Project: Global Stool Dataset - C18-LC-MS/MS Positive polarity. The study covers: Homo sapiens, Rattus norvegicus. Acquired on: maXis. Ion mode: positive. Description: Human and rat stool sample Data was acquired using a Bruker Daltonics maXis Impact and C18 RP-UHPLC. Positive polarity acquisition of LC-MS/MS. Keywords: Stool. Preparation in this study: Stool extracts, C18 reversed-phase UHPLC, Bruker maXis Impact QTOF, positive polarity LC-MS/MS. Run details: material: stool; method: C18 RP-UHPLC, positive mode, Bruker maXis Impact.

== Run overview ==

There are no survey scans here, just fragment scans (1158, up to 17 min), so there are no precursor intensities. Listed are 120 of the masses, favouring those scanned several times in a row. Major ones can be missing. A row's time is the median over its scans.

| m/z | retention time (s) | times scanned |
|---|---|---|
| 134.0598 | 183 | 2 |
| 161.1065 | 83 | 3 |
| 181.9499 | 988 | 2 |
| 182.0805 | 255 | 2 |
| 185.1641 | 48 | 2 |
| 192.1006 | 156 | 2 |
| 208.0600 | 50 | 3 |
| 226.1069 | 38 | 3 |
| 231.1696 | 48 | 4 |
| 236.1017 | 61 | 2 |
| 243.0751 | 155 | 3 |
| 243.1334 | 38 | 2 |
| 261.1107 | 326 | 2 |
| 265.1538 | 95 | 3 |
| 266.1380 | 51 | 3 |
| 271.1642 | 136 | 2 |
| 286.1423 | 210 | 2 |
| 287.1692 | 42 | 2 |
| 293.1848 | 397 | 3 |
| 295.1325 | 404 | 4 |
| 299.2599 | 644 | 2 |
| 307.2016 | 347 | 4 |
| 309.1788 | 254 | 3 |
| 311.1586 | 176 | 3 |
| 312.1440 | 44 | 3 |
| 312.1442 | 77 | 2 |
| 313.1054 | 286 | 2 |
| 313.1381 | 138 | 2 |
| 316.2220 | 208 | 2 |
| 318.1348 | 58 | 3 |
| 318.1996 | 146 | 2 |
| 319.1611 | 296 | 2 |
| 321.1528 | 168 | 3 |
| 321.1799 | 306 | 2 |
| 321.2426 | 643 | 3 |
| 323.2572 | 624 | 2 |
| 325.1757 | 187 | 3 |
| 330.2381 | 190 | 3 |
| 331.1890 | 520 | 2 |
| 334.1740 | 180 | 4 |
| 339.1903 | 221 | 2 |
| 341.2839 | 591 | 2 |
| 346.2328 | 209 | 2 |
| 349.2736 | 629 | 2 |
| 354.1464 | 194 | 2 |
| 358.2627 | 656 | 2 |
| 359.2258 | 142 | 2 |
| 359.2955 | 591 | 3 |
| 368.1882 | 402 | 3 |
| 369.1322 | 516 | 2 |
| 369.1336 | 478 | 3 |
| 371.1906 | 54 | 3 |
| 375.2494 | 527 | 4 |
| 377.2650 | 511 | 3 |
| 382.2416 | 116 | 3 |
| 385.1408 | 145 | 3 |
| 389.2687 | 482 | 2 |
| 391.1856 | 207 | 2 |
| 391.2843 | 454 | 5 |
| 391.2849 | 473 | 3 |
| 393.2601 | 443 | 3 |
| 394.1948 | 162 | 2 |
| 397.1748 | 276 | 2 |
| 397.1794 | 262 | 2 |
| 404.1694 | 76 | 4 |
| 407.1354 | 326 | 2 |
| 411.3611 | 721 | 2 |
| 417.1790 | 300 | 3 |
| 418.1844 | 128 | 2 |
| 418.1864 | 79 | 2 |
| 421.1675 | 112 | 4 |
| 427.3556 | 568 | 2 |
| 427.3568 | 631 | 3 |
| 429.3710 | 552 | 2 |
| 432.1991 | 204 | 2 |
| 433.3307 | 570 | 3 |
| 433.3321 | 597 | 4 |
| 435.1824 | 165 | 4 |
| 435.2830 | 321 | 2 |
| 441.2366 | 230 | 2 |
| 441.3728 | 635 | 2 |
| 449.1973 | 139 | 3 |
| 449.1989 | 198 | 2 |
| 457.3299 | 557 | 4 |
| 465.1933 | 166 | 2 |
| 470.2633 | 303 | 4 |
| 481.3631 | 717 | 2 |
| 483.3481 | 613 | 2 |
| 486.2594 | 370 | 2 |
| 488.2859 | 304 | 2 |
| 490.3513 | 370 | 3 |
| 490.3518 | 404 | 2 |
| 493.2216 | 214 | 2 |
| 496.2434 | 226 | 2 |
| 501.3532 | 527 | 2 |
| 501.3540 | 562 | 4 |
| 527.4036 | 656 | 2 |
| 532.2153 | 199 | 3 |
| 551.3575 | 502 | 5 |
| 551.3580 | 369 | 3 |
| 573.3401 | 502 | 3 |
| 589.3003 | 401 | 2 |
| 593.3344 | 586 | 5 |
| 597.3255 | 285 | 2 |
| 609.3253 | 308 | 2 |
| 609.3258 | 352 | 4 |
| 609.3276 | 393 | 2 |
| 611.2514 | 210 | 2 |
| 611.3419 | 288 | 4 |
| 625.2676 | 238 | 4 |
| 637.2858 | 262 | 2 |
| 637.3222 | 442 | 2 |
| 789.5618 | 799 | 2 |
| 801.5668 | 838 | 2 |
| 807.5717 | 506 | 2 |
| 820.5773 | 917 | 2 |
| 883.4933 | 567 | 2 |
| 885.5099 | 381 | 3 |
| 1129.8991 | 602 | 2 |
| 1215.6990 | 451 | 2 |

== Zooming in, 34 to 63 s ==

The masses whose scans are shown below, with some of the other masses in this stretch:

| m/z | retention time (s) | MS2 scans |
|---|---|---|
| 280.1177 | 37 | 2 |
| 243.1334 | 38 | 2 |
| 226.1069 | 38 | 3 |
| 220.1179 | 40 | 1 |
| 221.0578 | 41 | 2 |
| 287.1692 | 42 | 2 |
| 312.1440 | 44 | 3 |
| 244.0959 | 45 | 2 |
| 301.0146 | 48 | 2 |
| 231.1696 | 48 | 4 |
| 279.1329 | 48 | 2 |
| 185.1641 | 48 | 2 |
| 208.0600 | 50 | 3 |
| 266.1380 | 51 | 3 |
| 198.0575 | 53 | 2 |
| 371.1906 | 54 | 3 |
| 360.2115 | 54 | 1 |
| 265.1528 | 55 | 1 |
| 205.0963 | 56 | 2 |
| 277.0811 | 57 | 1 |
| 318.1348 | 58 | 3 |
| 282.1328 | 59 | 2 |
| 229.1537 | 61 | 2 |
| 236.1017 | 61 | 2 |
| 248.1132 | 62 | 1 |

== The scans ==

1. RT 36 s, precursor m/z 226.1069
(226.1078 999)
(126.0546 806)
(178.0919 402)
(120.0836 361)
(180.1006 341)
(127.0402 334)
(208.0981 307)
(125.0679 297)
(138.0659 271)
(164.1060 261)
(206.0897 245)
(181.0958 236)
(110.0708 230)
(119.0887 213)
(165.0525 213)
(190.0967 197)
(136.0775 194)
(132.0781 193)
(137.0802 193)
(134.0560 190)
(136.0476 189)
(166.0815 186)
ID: Best ion formula, uncertain: C11H16NO4+.

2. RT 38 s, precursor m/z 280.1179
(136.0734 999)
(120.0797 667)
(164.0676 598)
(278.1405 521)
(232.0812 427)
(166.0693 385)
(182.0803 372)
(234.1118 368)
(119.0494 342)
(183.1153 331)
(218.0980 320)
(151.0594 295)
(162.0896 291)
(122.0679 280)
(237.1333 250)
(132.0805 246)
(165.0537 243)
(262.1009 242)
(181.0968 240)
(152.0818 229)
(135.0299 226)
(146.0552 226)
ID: Likely formula C14H17NO5 ([M+H]+, ion C14H18NO5+). (p = 0.81).
Annotated peaks: 234.1118 = C13H16NO3+ | 182.0803 = C9H12NO3+ | 166.0693 = C5H12NO5+ | 165.0537 = C9H9O3+ | 162.0896 = C10H12NO+ | 151.0594 = C5H11O5+ | 132.0805 = C9H10N+ | 120.0797 = C8H10N+ | 119.0494 = C8H7O+

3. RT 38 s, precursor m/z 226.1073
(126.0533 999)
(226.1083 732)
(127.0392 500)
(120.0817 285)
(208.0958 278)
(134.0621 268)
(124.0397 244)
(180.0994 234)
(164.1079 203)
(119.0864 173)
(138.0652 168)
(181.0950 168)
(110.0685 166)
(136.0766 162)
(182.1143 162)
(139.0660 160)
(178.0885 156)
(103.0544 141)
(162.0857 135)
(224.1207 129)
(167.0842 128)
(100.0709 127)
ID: Best ion formula, uncertain: C11H16NO4+. A better scan would help confirm this.

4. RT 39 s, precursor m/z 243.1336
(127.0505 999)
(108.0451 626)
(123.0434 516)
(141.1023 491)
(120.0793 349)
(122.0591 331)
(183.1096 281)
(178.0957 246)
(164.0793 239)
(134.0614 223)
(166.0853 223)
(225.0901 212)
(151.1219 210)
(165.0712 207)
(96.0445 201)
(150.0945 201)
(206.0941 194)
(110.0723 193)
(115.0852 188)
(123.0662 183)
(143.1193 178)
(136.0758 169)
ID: Best ion formula, uncertain: C11H19N2O4+. (p = 0.53).
Annotated peaks: 166.0853 = C9H12NO2+ | 151.1219 = C9H15N2+ | 141.1023 = C7H13N2O+ | 136.0758 = C8H10NO+ | 127.0505 = C5H7N2O2+ | 123.0434 = C7H7O2+ | 122.0591 = C7H8NO+ | 120.0793 = C8H10N+ | 115.0852 = C5H11N2O+ | 108.0451 = C6H6NO+ | 96.0445 = C5H6NO+

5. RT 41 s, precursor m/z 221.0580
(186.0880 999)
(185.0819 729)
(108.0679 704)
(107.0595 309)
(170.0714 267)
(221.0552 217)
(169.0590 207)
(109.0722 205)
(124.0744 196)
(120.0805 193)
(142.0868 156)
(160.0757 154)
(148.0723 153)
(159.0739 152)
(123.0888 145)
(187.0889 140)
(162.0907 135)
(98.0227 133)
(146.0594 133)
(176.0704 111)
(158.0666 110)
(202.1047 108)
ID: Likely formula C10H9ClN4 ([M+H]+, ion C10H10ClN4+). A better scan would help confirm this. (p = 0.77).
Annotated peaks: 185.0819 = C10H9N4+ | 170.0714 = C10H8N3+ | 120.0805 = C8H10N+ | 107.0595 = C6H7N2+

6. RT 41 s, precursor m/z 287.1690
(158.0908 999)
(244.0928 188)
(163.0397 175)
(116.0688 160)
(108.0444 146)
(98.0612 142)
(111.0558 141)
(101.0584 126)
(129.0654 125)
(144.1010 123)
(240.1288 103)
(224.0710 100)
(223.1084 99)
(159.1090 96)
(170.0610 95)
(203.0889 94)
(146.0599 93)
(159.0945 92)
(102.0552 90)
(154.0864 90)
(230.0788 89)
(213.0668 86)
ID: Low-mass fragments fit 116.0688 C5H10NO2+, 102.0552 C4H8NO2+.

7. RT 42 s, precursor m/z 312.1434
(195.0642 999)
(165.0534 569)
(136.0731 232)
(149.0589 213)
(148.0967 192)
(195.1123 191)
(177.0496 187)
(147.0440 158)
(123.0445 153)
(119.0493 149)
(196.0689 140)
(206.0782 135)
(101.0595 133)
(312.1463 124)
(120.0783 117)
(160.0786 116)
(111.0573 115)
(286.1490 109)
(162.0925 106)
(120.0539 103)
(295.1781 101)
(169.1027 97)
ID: Likely formula C15H21NO6 ([M+H]+, ion C15H22NO6+). (p = 0.78).
Annotated peaks: 312.1463 = C15H22NO6+ precursor | 195.0642 = C10H11O4+ | 165.0534 = C9H9O3+ | 149.0589 = C9H9O2+ | 148.0967 = C6H14NO3+ | 147.0440 = C9H7O2+ | 123.0445 = C7H7O2+ | 119.0493 = C8H7O+ | 101.0595 = C5H9O2+

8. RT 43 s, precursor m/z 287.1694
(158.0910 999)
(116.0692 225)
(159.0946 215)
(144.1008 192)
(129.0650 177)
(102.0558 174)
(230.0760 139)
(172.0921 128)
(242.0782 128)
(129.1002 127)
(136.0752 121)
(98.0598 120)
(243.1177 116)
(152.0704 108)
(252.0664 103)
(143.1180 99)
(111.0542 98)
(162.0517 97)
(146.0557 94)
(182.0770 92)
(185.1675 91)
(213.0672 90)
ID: Low-mass fragments fit 143.1180 C7H15N2O+, 116.0692 C5H10NO2+, 102.0558 C4H8NO2+.

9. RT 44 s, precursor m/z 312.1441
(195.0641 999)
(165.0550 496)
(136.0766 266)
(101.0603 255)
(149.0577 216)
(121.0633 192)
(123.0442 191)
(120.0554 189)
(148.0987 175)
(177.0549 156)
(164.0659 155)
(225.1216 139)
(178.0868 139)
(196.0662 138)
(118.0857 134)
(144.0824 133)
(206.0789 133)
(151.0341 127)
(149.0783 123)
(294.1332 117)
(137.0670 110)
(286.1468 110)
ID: Likely formula C15H21NO6 ([M+H]+, ion C15H22NO6+). (p = 0.79).
Annotated peaks: 294.1332 = C15H20NO5+ | 206.0789 = C11H12NO3+ | 195.0641 = C10H11O4+ | 178.0868 = C10H12NO2+ | 177.0549 = C10H9O3+ | 165.0550 = C9H9O3+ | 123.0442 = C7H7O2+ | 121.0633 = C8H9O+ | 118.0857 = C5H12NO2+ | 101.0603 = C5H9O2+
Candidates for C15H18O6 [M+NH4]+, with the chance of each: 6,7-(E)-Phomopsolide A, CC=C(C)C(=O)OC1C=CC(=O)OC1C=CC(=O)C(C)O 10% | something else 90%

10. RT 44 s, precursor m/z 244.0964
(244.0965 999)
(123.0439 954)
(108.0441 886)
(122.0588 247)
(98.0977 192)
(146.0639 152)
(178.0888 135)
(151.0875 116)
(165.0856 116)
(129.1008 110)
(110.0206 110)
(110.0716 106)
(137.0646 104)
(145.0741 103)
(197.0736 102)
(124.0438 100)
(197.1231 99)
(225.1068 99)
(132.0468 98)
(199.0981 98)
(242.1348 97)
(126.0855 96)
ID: Best ion formula, uncertain: C14H14NO3+. (p = 0.80).
Annotated peaks: 244.0965 = C14H14NO3+ precursor | 123.0439 = C7H7O2+ | 122.0588 = C7H8NO+ | 108.0441 = C6H6NO+

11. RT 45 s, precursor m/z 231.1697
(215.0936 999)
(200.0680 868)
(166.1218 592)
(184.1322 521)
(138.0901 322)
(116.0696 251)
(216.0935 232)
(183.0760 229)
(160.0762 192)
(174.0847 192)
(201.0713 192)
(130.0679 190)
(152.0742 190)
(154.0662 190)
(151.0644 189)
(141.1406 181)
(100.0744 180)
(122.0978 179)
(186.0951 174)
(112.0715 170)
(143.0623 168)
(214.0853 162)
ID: Best ion formula, uncertain: C11H23N2O3+. A better scan would help confirm this. Some main peaks are unassigned, so the spectrum may be mixed.

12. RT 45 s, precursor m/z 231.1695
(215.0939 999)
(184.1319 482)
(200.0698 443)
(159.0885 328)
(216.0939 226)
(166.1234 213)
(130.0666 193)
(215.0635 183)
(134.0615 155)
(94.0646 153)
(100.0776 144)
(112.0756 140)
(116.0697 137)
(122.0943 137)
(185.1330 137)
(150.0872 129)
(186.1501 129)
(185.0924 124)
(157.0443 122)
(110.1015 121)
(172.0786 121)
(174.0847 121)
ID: Best ion formula, uncertain: C11H23N2O3+. A better scan would help confirm this. Some main peaks are unassigned, so the spectrum may be mixed.

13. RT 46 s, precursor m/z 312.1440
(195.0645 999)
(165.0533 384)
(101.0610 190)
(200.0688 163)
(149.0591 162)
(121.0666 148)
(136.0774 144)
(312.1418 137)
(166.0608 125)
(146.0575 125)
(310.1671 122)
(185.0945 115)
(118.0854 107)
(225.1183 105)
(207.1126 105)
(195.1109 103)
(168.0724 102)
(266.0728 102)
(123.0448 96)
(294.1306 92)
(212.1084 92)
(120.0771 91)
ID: Likely formula C15H21NO6 ([M+H]+, ion C15H22NO6+). (p = 0.79).
Annotated peaks: 312.1418 = C15H22NO6+ precursor | 294.1306 = C15H20NO5+ | 200.0688 = C12H10NO2+ | 195.0645 = C10H11O4+ | 185.0945 = C13H13O+ | 165.0533 = C9H9O3+ | 149.0591 = C9H9O2+ | 123.0448 = C7H7O2+ | 118.0854 = C5H12NO2+
Candidates for C15H18O6 [M+NH4]+, with the chance of each: 6,7-(E)-Phomopsolide A, CC=C(C)C(=O)OC1C=CC(=O)OC1C=CC(=O)C(C)O 14% | something else 86%

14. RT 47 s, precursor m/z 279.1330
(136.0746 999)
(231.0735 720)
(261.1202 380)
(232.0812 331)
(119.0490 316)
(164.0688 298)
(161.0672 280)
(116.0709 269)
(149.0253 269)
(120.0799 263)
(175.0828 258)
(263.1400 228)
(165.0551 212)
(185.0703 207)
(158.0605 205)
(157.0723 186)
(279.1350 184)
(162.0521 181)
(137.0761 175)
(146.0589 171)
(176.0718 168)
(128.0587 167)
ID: Likely formula C14H18N2O4 ([M+H]+, ion C14H19N2O4+). (p = 0.75). Likely class: Carboxylic acids and derivatives. A better scan would help confirm this.
Annotated peaks: 279.1350 = C14H19N2O4+ precursor | 261.1202 = C14H17N2O3+ | 185.0703 = C11H9N2O+ | 165.0551 = C9H9O3+ | 164.0688 = C9H10NO2+ | 158.0605 = C10H8NO+ | 146.0589 = C9H8NO+ | 136.0746 = C8H10NO+ | 120.0799 = C8H10N+ | 119.0490 = C8H7O+ | 116.0709 = C5H10NO2+

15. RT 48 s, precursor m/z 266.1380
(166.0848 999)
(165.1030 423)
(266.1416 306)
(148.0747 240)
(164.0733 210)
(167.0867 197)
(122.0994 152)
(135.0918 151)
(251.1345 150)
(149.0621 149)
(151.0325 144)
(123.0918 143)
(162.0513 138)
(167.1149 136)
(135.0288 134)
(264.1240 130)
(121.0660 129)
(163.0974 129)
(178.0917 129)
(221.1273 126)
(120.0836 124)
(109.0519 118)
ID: Ion formula C14H20NO4+; adduct and structure open.

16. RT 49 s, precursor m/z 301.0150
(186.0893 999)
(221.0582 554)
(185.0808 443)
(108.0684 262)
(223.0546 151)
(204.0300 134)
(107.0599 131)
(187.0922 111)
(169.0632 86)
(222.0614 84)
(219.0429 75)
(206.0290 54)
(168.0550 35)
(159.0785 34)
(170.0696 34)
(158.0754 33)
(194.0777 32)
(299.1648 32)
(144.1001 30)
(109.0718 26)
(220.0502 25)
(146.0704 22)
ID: Formula candidates: C10H10ClN4O3S+, score 0.17. Losses from the precursor: SO3 to 221.0582.

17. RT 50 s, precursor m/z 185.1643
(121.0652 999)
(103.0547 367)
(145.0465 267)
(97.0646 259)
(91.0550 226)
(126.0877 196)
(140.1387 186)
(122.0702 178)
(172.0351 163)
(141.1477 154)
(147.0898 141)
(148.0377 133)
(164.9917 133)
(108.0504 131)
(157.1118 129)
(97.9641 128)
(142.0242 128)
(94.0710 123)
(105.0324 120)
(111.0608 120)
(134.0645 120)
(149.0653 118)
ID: Unknown.

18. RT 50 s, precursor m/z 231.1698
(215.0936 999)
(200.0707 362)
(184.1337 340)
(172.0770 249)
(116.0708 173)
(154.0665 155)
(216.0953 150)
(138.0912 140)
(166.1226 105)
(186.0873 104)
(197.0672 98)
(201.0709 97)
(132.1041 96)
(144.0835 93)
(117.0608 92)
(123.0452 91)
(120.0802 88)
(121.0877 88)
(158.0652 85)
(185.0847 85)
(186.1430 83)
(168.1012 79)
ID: Best ion formula, uncertain: C11H23N2O3+. A better scan would help confirm this. Some main peaks are unassigned, so the spectrum may be mixed.

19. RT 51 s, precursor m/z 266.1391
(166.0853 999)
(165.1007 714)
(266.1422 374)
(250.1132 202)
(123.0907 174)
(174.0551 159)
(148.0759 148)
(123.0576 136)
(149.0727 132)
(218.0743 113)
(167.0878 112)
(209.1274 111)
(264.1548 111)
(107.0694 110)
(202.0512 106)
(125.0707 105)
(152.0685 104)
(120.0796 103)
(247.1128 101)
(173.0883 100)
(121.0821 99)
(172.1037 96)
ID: Best ion formula, uncertain: C14H20NO4+.

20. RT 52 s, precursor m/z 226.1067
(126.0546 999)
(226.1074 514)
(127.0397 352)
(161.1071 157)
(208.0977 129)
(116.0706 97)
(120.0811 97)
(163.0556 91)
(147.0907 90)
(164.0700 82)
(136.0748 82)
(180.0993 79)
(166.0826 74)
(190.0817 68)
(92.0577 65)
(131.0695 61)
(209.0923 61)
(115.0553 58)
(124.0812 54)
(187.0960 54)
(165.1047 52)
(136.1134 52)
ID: Likely formula C11H15NO4 ([M+H]+, ion C11H16NO4+). (p = 0.81).
Annotated peaks: 226.1074 = C11H16NO4+ precursor | 187.0960 = C9H15O4+ | 164.0700 = C9H10NO2+ | 136.0748 = C8H10NO+ | 131.0695 = C6H11O3+ | 127.0397 = C6H7O3+ | 126.0546 = C6H8NO2+ | 120.0811 = C8H10N+ | 116.0706 = C5H10NO2+

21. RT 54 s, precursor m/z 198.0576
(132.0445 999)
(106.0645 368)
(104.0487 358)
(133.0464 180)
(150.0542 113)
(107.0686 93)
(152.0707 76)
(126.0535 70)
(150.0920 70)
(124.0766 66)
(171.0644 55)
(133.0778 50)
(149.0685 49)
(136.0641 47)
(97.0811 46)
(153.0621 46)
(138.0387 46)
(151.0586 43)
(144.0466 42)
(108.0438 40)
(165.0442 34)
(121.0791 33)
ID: Likely formula C9H11NO2S ([M+H]+, ion C9H12NO2S+). (p = 0.80).
Annotated peaks: 152.0707 = C8H10NO2+ | 150.0920 = C9H12NO+ | 150.0542 = C8H8NO2+ | 144.0466 = C6H10NOS+ | 132.0445 = C8H6NO+ | 126.0535 = C6H8NO2+ | 108.0438 = C6H6NO+ | 106.0645 = C7H8N+ | 104.0487 = C7H6N+
Candidates for C9H11NO2S [M+H]+, with the chance of each: 2-amino-6-(methylsulfanylmethyl)benzoic acid, CSCc1cccc(N)c1C(=O)O 14% | something else 86%

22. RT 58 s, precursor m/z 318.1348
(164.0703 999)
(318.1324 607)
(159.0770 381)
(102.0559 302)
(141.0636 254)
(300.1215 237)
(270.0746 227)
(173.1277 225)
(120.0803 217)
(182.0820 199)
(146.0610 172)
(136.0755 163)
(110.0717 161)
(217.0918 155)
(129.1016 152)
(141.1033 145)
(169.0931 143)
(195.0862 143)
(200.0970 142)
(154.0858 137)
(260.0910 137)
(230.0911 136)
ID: Low-mass fragments fit 120.0803 C8H10N+.

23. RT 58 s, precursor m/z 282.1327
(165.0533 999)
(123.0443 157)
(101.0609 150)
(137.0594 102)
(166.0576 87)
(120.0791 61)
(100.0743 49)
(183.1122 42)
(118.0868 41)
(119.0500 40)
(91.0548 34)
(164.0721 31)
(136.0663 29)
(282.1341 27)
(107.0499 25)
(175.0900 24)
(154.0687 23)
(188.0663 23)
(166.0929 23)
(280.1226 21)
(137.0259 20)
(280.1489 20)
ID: Ion formula C14H20NO5+; adduct and structure open. (p = 1.00).
Annotated peaks: 282.1341 = C14H20NO5+ precursor | 165.0533 = C9H9O3+ | 137.0594 = C8H9O2+ | 123.0443 = C7H7O2+ | 120.0791 = C8H10N+ | 118.0868 = C5H12NO2+ | 100.0743 = C5H10NO+

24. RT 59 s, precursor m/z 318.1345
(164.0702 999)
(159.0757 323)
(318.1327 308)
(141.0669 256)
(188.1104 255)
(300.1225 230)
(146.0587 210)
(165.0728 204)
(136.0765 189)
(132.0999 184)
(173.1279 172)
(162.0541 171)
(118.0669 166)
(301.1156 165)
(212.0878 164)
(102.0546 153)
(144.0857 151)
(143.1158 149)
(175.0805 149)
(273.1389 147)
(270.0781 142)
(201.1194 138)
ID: Losses from the precursor: H2O to 300.1225. Low-mass fragments fit 102.0546 C4H8NO2+.

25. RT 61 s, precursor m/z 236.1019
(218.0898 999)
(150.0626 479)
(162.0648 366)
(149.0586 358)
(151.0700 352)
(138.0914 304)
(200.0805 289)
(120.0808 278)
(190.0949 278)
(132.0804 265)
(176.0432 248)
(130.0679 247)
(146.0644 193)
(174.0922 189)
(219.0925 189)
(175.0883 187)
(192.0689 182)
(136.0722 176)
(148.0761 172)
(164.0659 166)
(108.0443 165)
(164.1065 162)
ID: Ion formula C11H14N3O3+; adduct and structure open. A better scan would help confirm this.

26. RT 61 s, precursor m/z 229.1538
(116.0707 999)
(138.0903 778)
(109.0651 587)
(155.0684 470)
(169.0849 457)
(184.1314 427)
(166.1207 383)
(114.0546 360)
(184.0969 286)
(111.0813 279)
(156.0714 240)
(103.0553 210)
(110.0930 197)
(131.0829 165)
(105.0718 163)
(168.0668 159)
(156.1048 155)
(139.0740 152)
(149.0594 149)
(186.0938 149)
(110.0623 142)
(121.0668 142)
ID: Best ion formula, uncertain: C11H21N2O3+. A better scan would help confirm this. (p = 0.74).
Annotated peaks: 184.1314 = C10H18NO2+ | 184.0969 = C9H14NO3+ | 169.0849 = C9H13O3+ | 166.1207 = C10H16NO+ | 155.0684 = C8H11O3+ | 139.0740 = C8H11O2+ | 138.0903 = C8H12NO+ | 116.0707 = C5H10NO2+ | 114.0546 = C5H8NO2+ | 111.0813 = C7H11O+ | 109.0651 = C7H9O+

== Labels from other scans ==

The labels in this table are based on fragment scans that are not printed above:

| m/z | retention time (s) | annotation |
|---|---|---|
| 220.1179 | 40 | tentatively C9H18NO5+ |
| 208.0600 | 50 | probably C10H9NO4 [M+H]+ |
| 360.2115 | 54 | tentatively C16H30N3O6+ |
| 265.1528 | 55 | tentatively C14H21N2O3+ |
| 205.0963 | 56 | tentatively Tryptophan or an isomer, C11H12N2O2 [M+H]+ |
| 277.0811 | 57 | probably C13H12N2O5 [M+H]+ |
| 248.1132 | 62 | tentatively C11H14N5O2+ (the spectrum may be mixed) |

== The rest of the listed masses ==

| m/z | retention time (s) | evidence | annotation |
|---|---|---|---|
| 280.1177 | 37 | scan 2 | probably C14H17NO5 [M+H]+ |
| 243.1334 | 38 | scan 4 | tentatively C11H19N2O4+ |
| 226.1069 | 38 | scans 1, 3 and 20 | probably C11H15NO4 [M+H]+ |
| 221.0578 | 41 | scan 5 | probably C10H9ClN4 [M+H]+ |
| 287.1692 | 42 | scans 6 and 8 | unknown |
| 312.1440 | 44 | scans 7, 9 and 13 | probably C15H21NO6 [M+H]+ |
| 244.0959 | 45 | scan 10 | tentatively C14H14NO3+ |
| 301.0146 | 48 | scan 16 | unknown |
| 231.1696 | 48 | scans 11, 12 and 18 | tentatively C11H23N2O3+ (the spectrum may be mixed) |
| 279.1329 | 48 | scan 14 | probably C14H18N2O4 [M+H]+ |
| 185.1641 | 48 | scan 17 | unknown |
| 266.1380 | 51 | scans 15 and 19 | probably C14H20NO4+ |
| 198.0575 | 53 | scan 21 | probably C9H11NO2S [M+H]+ |
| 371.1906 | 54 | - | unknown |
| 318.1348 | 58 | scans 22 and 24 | unknown |
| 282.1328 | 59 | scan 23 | C14H20NO5+ |
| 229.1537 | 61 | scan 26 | tentatively C11H21N2O3+ |
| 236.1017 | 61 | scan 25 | probably C11H14N3O3+ |